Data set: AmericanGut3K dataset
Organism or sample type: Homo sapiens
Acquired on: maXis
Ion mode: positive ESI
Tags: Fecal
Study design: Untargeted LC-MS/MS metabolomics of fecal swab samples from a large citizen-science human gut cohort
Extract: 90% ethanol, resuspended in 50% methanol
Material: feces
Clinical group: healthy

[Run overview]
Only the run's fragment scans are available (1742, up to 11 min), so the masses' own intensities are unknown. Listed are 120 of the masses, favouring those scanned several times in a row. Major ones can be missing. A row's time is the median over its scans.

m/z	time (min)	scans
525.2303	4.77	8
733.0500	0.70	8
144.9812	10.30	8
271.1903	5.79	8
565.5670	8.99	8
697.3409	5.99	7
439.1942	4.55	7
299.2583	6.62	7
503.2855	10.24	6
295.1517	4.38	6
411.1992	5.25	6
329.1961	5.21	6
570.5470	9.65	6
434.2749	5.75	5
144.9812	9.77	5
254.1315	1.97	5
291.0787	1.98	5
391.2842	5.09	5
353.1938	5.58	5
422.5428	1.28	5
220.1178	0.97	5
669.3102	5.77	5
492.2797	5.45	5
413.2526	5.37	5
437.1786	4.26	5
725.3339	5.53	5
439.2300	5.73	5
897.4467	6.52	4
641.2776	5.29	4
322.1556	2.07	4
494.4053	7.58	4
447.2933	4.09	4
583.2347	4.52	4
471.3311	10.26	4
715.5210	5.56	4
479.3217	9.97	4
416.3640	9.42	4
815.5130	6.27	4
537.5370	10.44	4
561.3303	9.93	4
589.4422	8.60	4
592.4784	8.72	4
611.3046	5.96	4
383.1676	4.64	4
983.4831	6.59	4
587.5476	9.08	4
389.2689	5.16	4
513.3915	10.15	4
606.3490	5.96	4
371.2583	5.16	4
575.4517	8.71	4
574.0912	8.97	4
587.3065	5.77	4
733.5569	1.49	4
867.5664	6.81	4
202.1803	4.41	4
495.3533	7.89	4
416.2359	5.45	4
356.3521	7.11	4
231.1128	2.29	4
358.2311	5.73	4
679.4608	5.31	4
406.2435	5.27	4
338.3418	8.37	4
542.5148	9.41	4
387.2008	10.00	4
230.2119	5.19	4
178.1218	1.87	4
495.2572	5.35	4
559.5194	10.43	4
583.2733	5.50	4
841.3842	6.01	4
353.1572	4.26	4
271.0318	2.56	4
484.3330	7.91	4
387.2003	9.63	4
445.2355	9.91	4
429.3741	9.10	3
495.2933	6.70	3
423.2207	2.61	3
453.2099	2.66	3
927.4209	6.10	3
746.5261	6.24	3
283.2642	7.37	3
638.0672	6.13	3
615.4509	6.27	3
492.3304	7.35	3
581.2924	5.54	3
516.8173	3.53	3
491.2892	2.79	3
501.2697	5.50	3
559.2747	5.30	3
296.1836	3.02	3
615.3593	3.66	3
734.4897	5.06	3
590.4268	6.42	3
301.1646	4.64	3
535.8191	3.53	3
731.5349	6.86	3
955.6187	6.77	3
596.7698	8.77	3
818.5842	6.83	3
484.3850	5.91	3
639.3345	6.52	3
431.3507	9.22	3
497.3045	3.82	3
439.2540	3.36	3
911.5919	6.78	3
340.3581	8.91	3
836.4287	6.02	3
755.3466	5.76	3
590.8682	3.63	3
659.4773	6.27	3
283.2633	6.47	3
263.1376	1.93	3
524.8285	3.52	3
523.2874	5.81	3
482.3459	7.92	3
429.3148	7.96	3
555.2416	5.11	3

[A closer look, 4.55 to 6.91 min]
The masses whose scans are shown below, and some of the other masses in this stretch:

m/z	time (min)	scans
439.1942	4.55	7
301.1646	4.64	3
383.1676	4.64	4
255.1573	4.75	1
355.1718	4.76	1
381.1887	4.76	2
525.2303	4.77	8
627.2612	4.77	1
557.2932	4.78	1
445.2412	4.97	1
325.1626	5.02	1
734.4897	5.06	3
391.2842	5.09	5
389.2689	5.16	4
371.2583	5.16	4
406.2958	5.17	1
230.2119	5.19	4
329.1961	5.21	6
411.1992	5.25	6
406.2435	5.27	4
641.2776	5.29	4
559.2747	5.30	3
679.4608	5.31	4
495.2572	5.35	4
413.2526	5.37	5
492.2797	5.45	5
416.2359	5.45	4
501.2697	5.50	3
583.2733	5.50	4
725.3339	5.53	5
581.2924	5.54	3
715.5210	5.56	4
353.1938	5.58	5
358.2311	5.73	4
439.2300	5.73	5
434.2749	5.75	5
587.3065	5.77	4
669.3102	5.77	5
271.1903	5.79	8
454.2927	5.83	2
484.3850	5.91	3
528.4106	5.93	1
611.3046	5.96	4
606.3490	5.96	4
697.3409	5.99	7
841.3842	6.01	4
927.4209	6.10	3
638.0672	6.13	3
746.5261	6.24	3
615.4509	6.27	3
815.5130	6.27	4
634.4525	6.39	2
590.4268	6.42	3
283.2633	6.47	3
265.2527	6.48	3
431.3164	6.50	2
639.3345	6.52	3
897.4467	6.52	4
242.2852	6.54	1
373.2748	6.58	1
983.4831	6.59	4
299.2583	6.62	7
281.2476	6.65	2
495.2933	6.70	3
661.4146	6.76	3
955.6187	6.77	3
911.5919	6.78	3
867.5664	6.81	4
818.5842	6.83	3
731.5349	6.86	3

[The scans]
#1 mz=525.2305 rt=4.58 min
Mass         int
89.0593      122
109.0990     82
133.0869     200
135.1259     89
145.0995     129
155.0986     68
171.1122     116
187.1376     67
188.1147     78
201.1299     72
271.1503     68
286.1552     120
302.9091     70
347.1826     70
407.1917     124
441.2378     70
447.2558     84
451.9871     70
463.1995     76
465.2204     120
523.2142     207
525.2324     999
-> Tentative composition C24H38NaO11+. This scan alone may not settle the call.

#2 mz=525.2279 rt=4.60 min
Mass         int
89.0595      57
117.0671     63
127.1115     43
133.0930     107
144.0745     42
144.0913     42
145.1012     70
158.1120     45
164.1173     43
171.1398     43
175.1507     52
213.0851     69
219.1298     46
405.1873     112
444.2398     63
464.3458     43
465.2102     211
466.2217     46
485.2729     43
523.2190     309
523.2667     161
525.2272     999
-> Tentative composition C24H38NaO11+. This scan alone may not settle the call.

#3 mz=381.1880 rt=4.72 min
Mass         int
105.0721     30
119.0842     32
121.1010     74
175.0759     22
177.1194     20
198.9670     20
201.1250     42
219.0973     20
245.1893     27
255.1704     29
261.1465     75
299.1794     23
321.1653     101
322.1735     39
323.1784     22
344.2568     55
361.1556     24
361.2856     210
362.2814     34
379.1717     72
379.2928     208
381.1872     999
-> Tentative composition C18H30NaO7+.

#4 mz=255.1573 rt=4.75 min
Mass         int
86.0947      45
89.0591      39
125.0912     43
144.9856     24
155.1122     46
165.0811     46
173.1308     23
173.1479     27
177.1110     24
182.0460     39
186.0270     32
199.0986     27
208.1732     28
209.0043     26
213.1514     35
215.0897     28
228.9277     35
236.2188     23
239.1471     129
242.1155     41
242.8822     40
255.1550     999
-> Small ions: 89.0591 C4H9O2+.

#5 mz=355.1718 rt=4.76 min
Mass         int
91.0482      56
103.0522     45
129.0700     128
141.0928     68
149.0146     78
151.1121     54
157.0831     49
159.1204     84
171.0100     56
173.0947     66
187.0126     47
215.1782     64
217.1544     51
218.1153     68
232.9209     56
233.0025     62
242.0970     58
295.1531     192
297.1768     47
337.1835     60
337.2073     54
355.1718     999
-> Small ions: 151.1121 C10H15O+, 129.0700 C10H9+.

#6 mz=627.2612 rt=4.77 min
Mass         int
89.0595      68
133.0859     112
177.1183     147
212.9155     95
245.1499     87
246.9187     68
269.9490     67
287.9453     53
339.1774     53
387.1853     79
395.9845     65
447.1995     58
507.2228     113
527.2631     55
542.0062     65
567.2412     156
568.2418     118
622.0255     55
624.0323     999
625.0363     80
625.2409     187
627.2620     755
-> Precursor loses C2H4O2 to 567.2412. Small ions: 89.0595 C4H9O2+.

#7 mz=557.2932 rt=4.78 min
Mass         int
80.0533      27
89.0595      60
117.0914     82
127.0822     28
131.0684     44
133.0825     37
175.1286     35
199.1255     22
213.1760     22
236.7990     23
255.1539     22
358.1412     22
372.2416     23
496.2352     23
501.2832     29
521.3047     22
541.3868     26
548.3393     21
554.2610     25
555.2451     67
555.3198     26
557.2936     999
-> Small ions: 117.0914 C6H13O2+, 89.0595 C4H9O2+.

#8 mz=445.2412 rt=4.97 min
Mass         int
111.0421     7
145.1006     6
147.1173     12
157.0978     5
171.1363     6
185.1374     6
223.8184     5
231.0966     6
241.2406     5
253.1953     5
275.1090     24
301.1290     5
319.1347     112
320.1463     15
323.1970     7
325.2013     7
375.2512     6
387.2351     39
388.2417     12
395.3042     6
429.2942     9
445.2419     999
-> Ion C20H38NaO9+, likely [M+Na]+ of C20H38O9; structure open.
Structure candidates for C20H38O9 [M+Na]+, most likely first:
CCCCCCCC(=O)OCCOCCOCCOCCOCCOCC(=O)O: 45%
CCCCC(CC)C(=O)OCCOCCOCCOCCOCCOCC(=O)O: 26%
something else: 29%
Peaks:
m/z 111.0421 C4H8NaO2+
m/z 145.1006 C11H13+
m/z 147.1173 C11H15+
m/z 253.1953 C19H25+
m/z 275.1090 C10H20NaO7+
m/z 319.1347 C12H24NaO8+
m/z 325.2013 C18H29O5+
m/z 445.2419 precursor

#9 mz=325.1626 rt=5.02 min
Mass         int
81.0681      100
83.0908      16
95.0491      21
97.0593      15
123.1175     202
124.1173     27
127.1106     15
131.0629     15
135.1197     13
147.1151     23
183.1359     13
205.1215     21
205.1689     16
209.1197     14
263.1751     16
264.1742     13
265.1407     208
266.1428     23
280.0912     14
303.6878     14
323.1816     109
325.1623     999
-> Ion C15H26NaO6+, likely [M+Na]+ of C15H26O6; structure open.
Structure candidates for C15H26O6 [M+Na]+, most likely first:
2,2-bis(acetyloxymethyl)heptyl acetate, CCCCCC(COC(C)=O)(COC(C)=O)COC(C)=O: 8%
(3,6-diacetyloxy-2,4-dimethylheptyl) acetate, CC(=O)OCC(C)C(OC(C)=O)C(C)CC(C)OC(C)=O: 8%
something else: 84%
Peaks:
m/z 95.0491 C6H7O+
m/z 123.1175 C9H15+
m/z 127.1106 C8H15O+
m/z 183.1359 C9H20NaO2+
m/z 205.1215 C13H17O2+
m/z 265.1407 C13H22NaO4+ (loss of C2H4O2)
m/z 325.1623 precursor

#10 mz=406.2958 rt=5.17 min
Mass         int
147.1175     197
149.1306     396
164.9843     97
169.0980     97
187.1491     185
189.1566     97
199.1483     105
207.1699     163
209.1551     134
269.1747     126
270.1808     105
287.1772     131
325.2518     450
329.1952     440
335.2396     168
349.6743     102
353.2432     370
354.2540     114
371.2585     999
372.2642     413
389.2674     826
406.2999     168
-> Ion C24H40NO4+, likely [M+NH4]+ of C24H36O4; structure open. Likely class: Steroids and steroid derivatives.
Structure candidates for C24H36O4 [M+NH4]+, most likely first:
3,12-Diketocholanic acid, CC(CCC(=O)O)C1CCC2C3CCC4CC(=O)CCC4(C)C3CC(=O)C12C: 40%
3,7-Diketocholanic acid, CC(CCC(=O)O)C1CCC2C3C(=O)CC4CC(=O)CCC4(C)C3CCC12C: 3%
something else: 57%
Peaks:
m/z 147.1175 C11H15+
m/z 199.1483 C15H19+
m/z 269.1747 C15H25O4+
m/z 325.2518 C23H33O+
m/z 354.2540 C24H34O2+•
m/z 371.2585 C24H35O3+ (loss of H2O + NH3)
m/z 389.2674 C24H37O4+ (loss of NH3)

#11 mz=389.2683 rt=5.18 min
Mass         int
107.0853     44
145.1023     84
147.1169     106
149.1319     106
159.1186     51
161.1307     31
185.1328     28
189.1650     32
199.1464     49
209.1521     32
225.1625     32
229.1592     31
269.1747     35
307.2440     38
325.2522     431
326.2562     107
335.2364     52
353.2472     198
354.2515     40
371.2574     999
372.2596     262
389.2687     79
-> Elutes with scan 10, and together they fit one molecule, C24H36O4, as [M+NH4]+ there and [M+H]+ here. That would make the ion C24H37O4+.
Peaks:
m/z 107.0853 C8H11+
m/z 147.1169 C11H15+
m/z 149.1319 C11H17+
m/z 325.2522 C23H33O+ (loss of CH2O2 + H2O)
m/z 335.2364 C24H31O+ (loss of 3 H2O)
m/z 353.2472 C24H33O2+ (loss of 2 H2O)
m/z 371.2574 C24H35O3+ (loss of H2O)
m/z 389.2687 precursor

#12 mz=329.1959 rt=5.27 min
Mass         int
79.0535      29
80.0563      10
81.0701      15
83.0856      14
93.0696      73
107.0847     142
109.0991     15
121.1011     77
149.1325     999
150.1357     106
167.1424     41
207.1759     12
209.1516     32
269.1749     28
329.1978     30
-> Ion C17H29O6+, likely [M+H]+ of C17H28O6; structure open. Likely class: Carboxylic acids and derivatives.
Peaks:
m/z 93.0696 C7H9+
m/z 107.0847 C8H11+
m/z 121.1011 C9H13+
m/z 149.1325 C11H17+
m/z 167.1424 C11H19O+
m/z 329.1978 precursor

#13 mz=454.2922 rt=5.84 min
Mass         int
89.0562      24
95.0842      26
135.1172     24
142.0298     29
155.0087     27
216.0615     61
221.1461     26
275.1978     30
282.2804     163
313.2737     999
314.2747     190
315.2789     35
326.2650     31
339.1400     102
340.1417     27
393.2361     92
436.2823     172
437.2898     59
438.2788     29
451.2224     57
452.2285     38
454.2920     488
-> [M+H]+ of LPE 16:0, C21H44NO7P (rule-based lipid annotation).
Peaks:
m/z 216.0615 C5H15NO6P+
m/z 282.2804 C18H36NO+
m/z 313.2737 C19H37O3+
m/z 436.2823 C21H43NO6P+ (loss of H2O)

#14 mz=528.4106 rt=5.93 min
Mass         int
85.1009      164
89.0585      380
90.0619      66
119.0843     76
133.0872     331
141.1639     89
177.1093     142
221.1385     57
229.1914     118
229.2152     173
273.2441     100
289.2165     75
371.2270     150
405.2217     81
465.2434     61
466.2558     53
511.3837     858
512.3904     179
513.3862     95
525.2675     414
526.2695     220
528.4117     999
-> Ion C26H58NO9+, likely [M+NH4]+ of C26H54O9; structure open. Likely class: Organooxygen compounds.
Structure candidates for C26H54O9 [M+NH4]+, most likely first:
CCCCCCCCCCOCCOCCOCCOCCOCCOCCOCCOCCO: 45%
CC(C)CCCCCCCOCCOCCOCCOCCOCCOCCOCCOCCO: 5%
CCCCCC(CCC)COCCOCCOCCOCCOCCOCCOCCOCCO: 4%
something else: 46%
Peaks:
m/z 85.1009 C6H13+
m/z 89.0585 C4H9O2+
m/z 119.0843 C9H11+
m/z 141.1639 C10H21+
m/z 221.1385 C10H21O5+
m/z 229.2152 C14H29O2+
m/z 273.2441 C19H31N+•
m/z 289.2165 C19H29O2+
m/z 371.2270 C16H35O9+
m/z 511.3837 C26H55O9+ (loss of NH3)
m/z 528.4117 precursor

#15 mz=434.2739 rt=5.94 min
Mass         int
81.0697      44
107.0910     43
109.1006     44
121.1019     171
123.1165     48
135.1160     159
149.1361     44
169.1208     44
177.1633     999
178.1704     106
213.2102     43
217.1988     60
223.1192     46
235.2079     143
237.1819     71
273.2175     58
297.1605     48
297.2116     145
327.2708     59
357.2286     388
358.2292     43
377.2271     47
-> Ion C21H40NO8+, likely [M+NH4]+ of C21H36O8; structure open. Likely class: Carboxylic acids and derivatives.
Structure candidates for C21H36O8 [M+NH4]+, most likely first:
[7-acetyloxy-4,4-bis(3-acetyloxypropyl)heptyl] acetate, CC(=O)OCCCC(CCCOC(C)=O)(CCCOC(C)=O)CCCOC(C)=O: 15%
[(2S,3S,4R)-2,3,4-triacetyloxytridecyl] acetate, CCCCCCCCCC(OC(C)=O)C(OC(C)=O)C(COC(C)=O)OC(C)=O: 11%
something else: 74%
Peaks:
m/z 81.0697 C6H9+
m/z 109.1006 C8H13+
m/z 121.1019 C9H13+
m/z 123.1165 C9H15+
m/z 135.1160 C10H15+
m/z 177.1633 C13H21+
m/z 357.2286 C19H33O6+ (loss of C2H7NO2)

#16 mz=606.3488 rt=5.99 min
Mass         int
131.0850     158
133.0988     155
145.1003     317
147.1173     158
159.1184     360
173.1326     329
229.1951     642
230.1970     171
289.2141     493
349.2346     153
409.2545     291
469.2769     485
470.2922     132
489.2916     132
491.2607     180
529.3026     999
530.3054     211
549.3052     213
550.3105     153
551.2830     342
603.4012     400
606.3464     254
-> Tentative composition C29H52NO12+. This scan alone may not settle the call.
Peaks:
m/z 131.0850 C10H11+
m/z 145.1003 C11H13+
m/z 147.1173 C11H15+
m/z 173.1326 C13H17+
m/z 229.1951 C17H25+
m/z 289.2141 C19H29O2+
m/z 349.2346 C21H33O4+
m/z 469.2769 C25H41O8+
m/z 470.2922 C21H44NO10+
m/z 489.2916 C21H45O12+
m/z 491.2607 C27H39O8+
m/z 529.3026 C27H45O10+ (loss of C2H7NO2)
m/z 606.3464 precursor

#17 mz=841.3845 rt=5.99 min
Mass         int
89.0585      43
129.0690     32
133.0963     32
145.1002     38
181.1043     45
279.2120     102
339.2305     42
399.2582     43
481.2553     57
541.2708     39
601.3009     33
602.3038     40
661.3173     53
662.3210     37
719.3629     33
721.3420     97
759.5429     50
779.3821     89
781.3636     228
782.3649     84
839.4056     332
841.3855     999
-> Tentative composition C41H54N8NaO10+. This scan alone may not settle the call.
Peaks:
m/z 129.0690 C10H9+
m/z 145.1002 C11H13+
m/z 279.2120 C10H27N6O3+
m/z 779.3821 C40H52N8NaO7+ (loss of CH2O3)
m/z 781.3636 C39H50N8NaO8+ (loss of C2H4O2)
m/z 841.3855 precursor

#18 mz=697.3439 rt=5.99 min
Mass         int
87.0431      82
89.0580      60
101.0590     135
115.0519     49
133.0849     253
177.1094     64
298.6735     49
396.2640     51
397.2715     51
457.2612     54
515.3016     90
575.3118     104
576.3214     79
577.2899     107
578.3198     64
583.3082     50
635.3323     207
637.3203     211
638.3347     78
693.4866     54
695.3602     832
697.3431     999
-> Tentative composition C33H54NaO14+. This scan alone may not settle the call.

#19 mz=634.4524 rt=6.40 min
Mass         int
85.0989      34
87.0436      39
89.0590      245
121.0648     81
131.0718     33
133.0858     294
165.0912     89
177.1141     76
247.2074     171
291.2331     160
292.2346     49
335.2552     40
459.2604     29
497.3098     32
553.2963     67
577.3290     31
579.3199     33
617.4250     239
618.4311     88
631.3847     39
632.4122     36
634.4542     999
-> Composition C33H64NO10+; not identified further.
Peaks:
m/z 87.0436 C4H7O2+
m/z 89.0590 C4H9O2+
m/z 121.0648 C8H9O+
m/z 165.0912 C10H13O2+
m/z 291.2331 C19H31O2+
m/z 335.2552 C21H35O3+
m/z 617.4250 C33H61O10+ (loss of NH3)
m/z 634.4542 precursor

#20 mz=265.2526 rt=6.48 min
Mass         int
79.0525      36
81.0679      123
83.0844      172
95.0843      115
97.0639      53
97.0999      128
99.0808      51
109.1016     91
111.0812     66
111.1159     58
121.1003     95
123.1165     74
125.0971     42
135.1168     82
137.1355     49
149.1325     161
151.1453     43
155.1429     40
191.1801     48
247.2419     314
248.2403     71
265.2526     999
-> Composition C18H33O+; not identified further. Likely class: Fatty Acyls.
Peaks:
m/z 83.0844 C6H11+
m/z 95.0843 C7H11+
m/z 97.0639 C6H9O+
m/z 97.0999 C7H13+
m/z 99.0808 C6H11O+
m/z 109.1016 C8H13+
m/z 111.0812 C7H11O+
m/z 111.1159 C8H15+
m/z 121.1003 C9H13+
m/z 123.1165 C9H15+
m/z 135.1168 C10H15+
m/z 149.1325 C11H17+
m/z 155.1429 C10H19O+
m/z 191.1801 C14H23+ (loss of C4H10O)
m/z 247.2419 C18H31+ (loss of H2O)
m/z 265.2526 precursor

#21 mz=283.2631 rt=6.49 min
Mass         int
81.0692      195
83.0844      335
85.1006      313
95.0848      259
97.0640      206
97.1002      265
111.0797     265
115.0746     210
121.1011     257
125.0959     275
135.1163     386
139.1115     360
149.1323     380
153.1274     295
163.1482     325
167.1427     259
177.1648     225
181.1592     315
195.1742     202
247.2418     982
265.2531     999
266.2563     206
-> Composition C18H35O2+; not identified further.
Peaks:
m/z 81.0692 C6H9+
m/z 83.0844 C6H11+
m/z 85.1006 C6H13+
m/z 95.0848 C7H11+
m/z 97.0640 C6H9O+
m/z 97.1002 C7H13+
m/z 111.0797 C7H11O+
m/z 115.0746 C6H11O2+
m/z 121.1011 C9H13+
m/z 125.0959 C8H13O+
m/z 135.1163 C10H15+
m/z 139.1115 C9H15O+
m/z 149.1323 C11H17+
m/z 153.1274 C10H17O+
m/z 167.1427 C11H19O+
m/z 181.1592 C12H21O+
m/z 195.1742 C13H23O+ (loss of C5H12O)
m/z 247.2418 C18H31+ (loss of 2 H2O)
m/z 265.2531 C18H33O+ (loss of H2O)

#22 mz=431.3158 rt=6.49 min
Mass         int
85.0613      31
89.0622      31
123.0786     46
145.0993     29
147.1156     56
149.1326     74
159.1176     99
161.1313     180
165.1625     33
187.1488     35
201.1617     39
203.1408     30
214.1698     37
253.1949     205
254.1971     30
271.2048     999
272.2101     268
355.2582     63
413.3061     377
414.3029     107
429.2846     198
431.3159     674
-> Ion C27H43O4+, likely [M+H]+ of C27H42O4; structure open. Likely class: Steroids and steroid derivatives.
Peaks:
m/z 147.1156 C11H15+
m/z 149.1326 C11H17+
m/z 161.1313 C12H17+
m/z 253.1949 C19H25+
m/z 271.2048 C19H27O+
m/z 413.3061 C27H41O3+ (loss of H2O)
m/z 431.3159 precursor

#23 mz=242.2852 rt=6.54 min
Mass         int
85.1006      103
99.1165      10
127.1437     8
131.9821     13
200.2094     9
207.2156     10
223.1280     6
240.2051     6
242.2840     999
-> Composition C16H36N+; not identified further. Likely class: Organonitrogen compounds.
Peaks:
m/z 85.1006 C6H13+
m/z 99.1165 C7H15+
m/z 242.2840 precursor

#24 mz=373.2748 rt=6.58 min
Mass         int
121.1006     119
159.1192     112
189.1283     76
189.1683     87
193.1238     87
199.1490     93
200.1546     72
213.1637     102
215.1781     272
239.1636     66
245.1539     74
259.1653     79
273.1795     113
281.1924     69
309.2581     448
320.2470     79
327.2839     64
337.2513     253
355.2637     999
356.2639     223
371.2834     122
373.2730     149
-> Composition C24H37O3+; not identified further. Likely class: Steroids and steroid derivatives.
Peaks:
m/z 121.1006 C9H13+
m/z 213.1637 C16H21+
m/z 215.1781 C16H23+
m/z 239.1636 C14H23O3+
m/z 245.1539 C16H21O2+
m/z 309.2581 C23H33+ (loss of CH2O2 + H2O)
m/z 337.2513 C24H33O+ (loss of 2 H2O)
m/z 355.2637 C24H35O2+ (loss of H2O)
m/z 373.2730 precursor

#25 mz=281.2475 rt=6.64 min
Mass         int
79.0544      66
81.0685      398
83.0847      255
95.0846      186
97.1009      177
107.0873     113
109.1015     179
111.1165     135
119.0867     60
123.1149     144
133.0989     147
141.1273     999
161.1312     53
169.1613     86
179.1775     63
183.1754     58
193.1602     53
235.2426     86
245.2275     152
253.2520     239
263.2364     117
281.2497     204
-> Composition C18H33O2+; not identified further.
Peaks:
m/z 79.0544 C6H7+
m/z 83.0847 C6H11+
m/z 95.0846 C7H11+
m/z 97.1009 C7H13+
m/z 109.1015 C8H13+
m/z 111.1165 C8H15+
m/z 141.1273 C9H17O+
m/z 235.2426 C17H31+ (loss of CH2O2)
m/z 253.2520 C17H33O+ (loss of CO)
m/z 263.2364 C18H31O+ (loss of H2O)
m/z 281.2497 precursor

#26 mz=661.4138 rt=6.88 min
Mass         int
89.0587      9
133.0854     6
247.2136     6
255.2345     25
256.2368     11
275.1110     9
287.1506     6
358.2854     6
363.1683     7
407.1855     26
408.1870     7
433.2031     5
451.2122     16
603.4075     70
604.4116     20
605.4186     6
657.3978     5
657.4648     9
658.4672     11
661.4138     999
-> Ion C32H62NaO12+, likely [M+Na]+ of C32H62O12; structure open. Likely class: Carboxylic acids and derivatives.
Structure candidates for C32H62O12 [M+Na]+, most likely first:
CCCCCCCCCCCCCC(=O)OCCOCCOCCOCCOCCOCCOCCOCCOCC(=O)O (in silico): 23%
something else: 77%
Peaks:
m/z 89.0587 C4H9O2+
m/z 407.1855 C16H32NaO10+
m/z 433.2031 C18H34NaO10+
m/z 451.2122 C18H36NaO11+
m/z 605.4186 C30H62NaO10+ (loss of C2O2)
m/z 661.4138 precursor

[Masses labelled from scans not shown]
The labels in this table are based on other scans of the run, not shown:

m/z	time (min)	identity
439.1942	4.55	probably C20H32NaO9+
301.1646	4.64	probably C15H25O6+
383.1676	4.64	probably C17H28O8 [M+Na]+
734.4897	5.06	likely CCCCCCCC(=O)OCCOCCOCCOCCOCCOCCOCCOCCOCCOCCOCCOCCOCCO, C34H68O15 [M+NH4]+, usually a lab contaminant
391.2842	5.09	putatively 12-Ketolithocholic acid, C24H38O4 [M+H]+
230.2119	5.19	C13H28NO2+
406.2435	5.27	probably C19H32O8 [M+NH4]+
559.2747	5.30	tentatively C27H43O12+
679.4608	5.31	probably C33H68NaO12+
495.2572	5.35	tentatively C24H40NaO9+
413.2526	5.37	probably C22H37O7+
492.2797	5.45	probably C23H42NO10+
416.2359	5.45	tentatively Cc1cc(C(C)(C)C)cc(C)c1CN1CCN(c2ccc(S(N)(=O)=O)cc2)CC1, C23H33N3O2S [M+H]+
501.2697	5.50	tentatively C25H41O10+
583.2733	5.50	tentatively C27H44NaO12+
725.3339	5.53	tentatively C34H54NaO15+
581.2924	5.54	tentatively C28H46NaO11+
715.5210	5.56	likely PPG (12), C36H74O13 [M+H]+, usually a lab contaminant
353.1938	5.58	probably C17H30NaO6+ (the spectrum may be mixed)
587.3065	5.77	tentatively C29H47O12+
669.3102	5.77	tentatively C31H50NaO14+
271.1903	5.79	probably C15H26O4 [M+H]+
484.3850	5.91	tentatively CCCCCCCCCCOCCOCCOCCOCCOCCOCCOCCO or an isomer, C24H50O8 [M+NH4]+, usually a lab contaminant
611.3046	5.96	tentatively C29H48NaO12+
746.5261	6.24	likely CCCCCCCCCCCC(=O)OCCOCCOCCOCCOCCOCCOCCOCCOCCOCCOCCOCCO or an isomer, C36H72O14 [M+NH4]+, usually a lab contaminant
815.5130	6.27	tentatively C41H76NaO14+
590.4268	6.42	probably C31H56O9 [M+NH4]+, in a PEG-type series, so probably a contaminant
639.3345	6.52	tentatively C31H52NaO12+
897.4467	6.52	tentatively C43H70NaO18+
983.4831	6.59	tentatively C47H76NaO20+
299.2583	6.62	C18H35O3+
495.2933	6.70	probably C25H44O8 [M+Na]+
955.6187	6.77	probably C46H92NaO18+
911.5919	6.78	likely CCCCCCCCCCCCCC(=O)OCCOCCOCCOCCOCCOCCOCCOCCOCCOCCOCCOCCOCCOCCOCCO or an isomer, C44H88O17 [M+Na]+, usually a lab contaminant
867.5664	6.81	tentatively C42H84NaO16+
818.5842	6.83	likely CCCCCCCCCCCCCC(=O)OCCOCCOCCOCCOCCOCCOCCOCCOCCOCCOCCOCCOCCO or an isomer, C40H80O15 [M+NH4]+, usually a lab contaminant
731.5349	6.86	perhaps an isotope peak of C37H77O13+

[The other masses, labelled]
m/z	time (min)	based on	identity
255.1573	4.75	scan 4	unknown
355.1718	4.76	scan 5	unknown
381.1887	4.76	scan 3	tentatively C18H30NaO7+
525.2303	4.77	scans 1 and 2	tentatively C24H38NaO11+
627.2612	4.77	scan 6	unknown
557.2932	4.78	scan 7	unknown
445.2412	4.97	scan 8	probably C20H38O9 [M+Na]+
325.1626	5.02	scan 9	probably C15H26O6 [M+Na]+
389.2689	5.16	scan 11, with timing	probably [M+H]+ of the molecule that gives 406.2958 (C24H36O4)
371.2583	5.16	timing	probably [M+H-H2O]+ of the molecule that gives 406.2958 (C24H36O4)
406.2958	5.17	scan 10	probably C24H36O4 [M+NH4]+
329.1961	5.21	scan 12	probably C17H28O6 [M+H]+
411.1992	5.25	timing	probably [M+Na]+ of the molecule that gives 406.2435 (C19H32O8)
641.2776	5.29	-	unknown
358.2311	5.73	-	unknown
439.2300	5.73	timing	probably [M+Na]+ of the molecule that gives 434.2749 (C21H36O8)
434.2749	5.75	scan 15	probably C21H36O8 [M+NH4]+
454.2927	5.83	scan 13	LPE 16:0, C21H44NO7P [M+H]+
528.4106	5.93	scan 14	probably C26H54O9 [M+NH4]+
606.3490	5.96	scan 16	tentatively C29H52NO12+
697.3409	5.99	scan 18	tentatively C33H54NaO14+
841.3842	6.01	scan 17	tentatively C41H54N8NaO10+
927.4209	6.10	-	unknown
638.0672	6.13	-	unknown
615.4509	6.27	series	probably a PEG-type polymer or detergent, in a series with steps of C2H4O
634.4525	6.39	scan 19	C33H64NO10+, in a PEG-type series, so probably a contaminant
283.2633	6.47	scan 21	C18H35O2+
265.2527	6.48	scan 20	C18H33O+
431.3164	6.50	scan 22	probably C27H42O4 [M+H]+
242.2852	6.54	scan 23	C16H36N+
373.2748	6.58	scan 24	C24H37O3+
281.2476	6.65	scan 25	C18H33O2+
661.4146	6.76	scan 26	probably C32H62O12 [M+Na]+

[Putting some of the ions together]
- At 5.17 min, 3 masses probably come from one molecule, C24H36O4: 406.2958 [M+NH4]+, 389.2689 [M+H]+ and 371.2583 [M+H-H2O]+.
- At 5.27 min, 2 masses probably come from one molecule, C19H32O8: 406.2435 [M+NH4]+ and 411.1992 [M+Na]+.
- At 5.75 min, 2 masses probably come from one molecule, C21H36O8: 434.2749 [M+NH4]+ and 439.2300 [M+Na]+.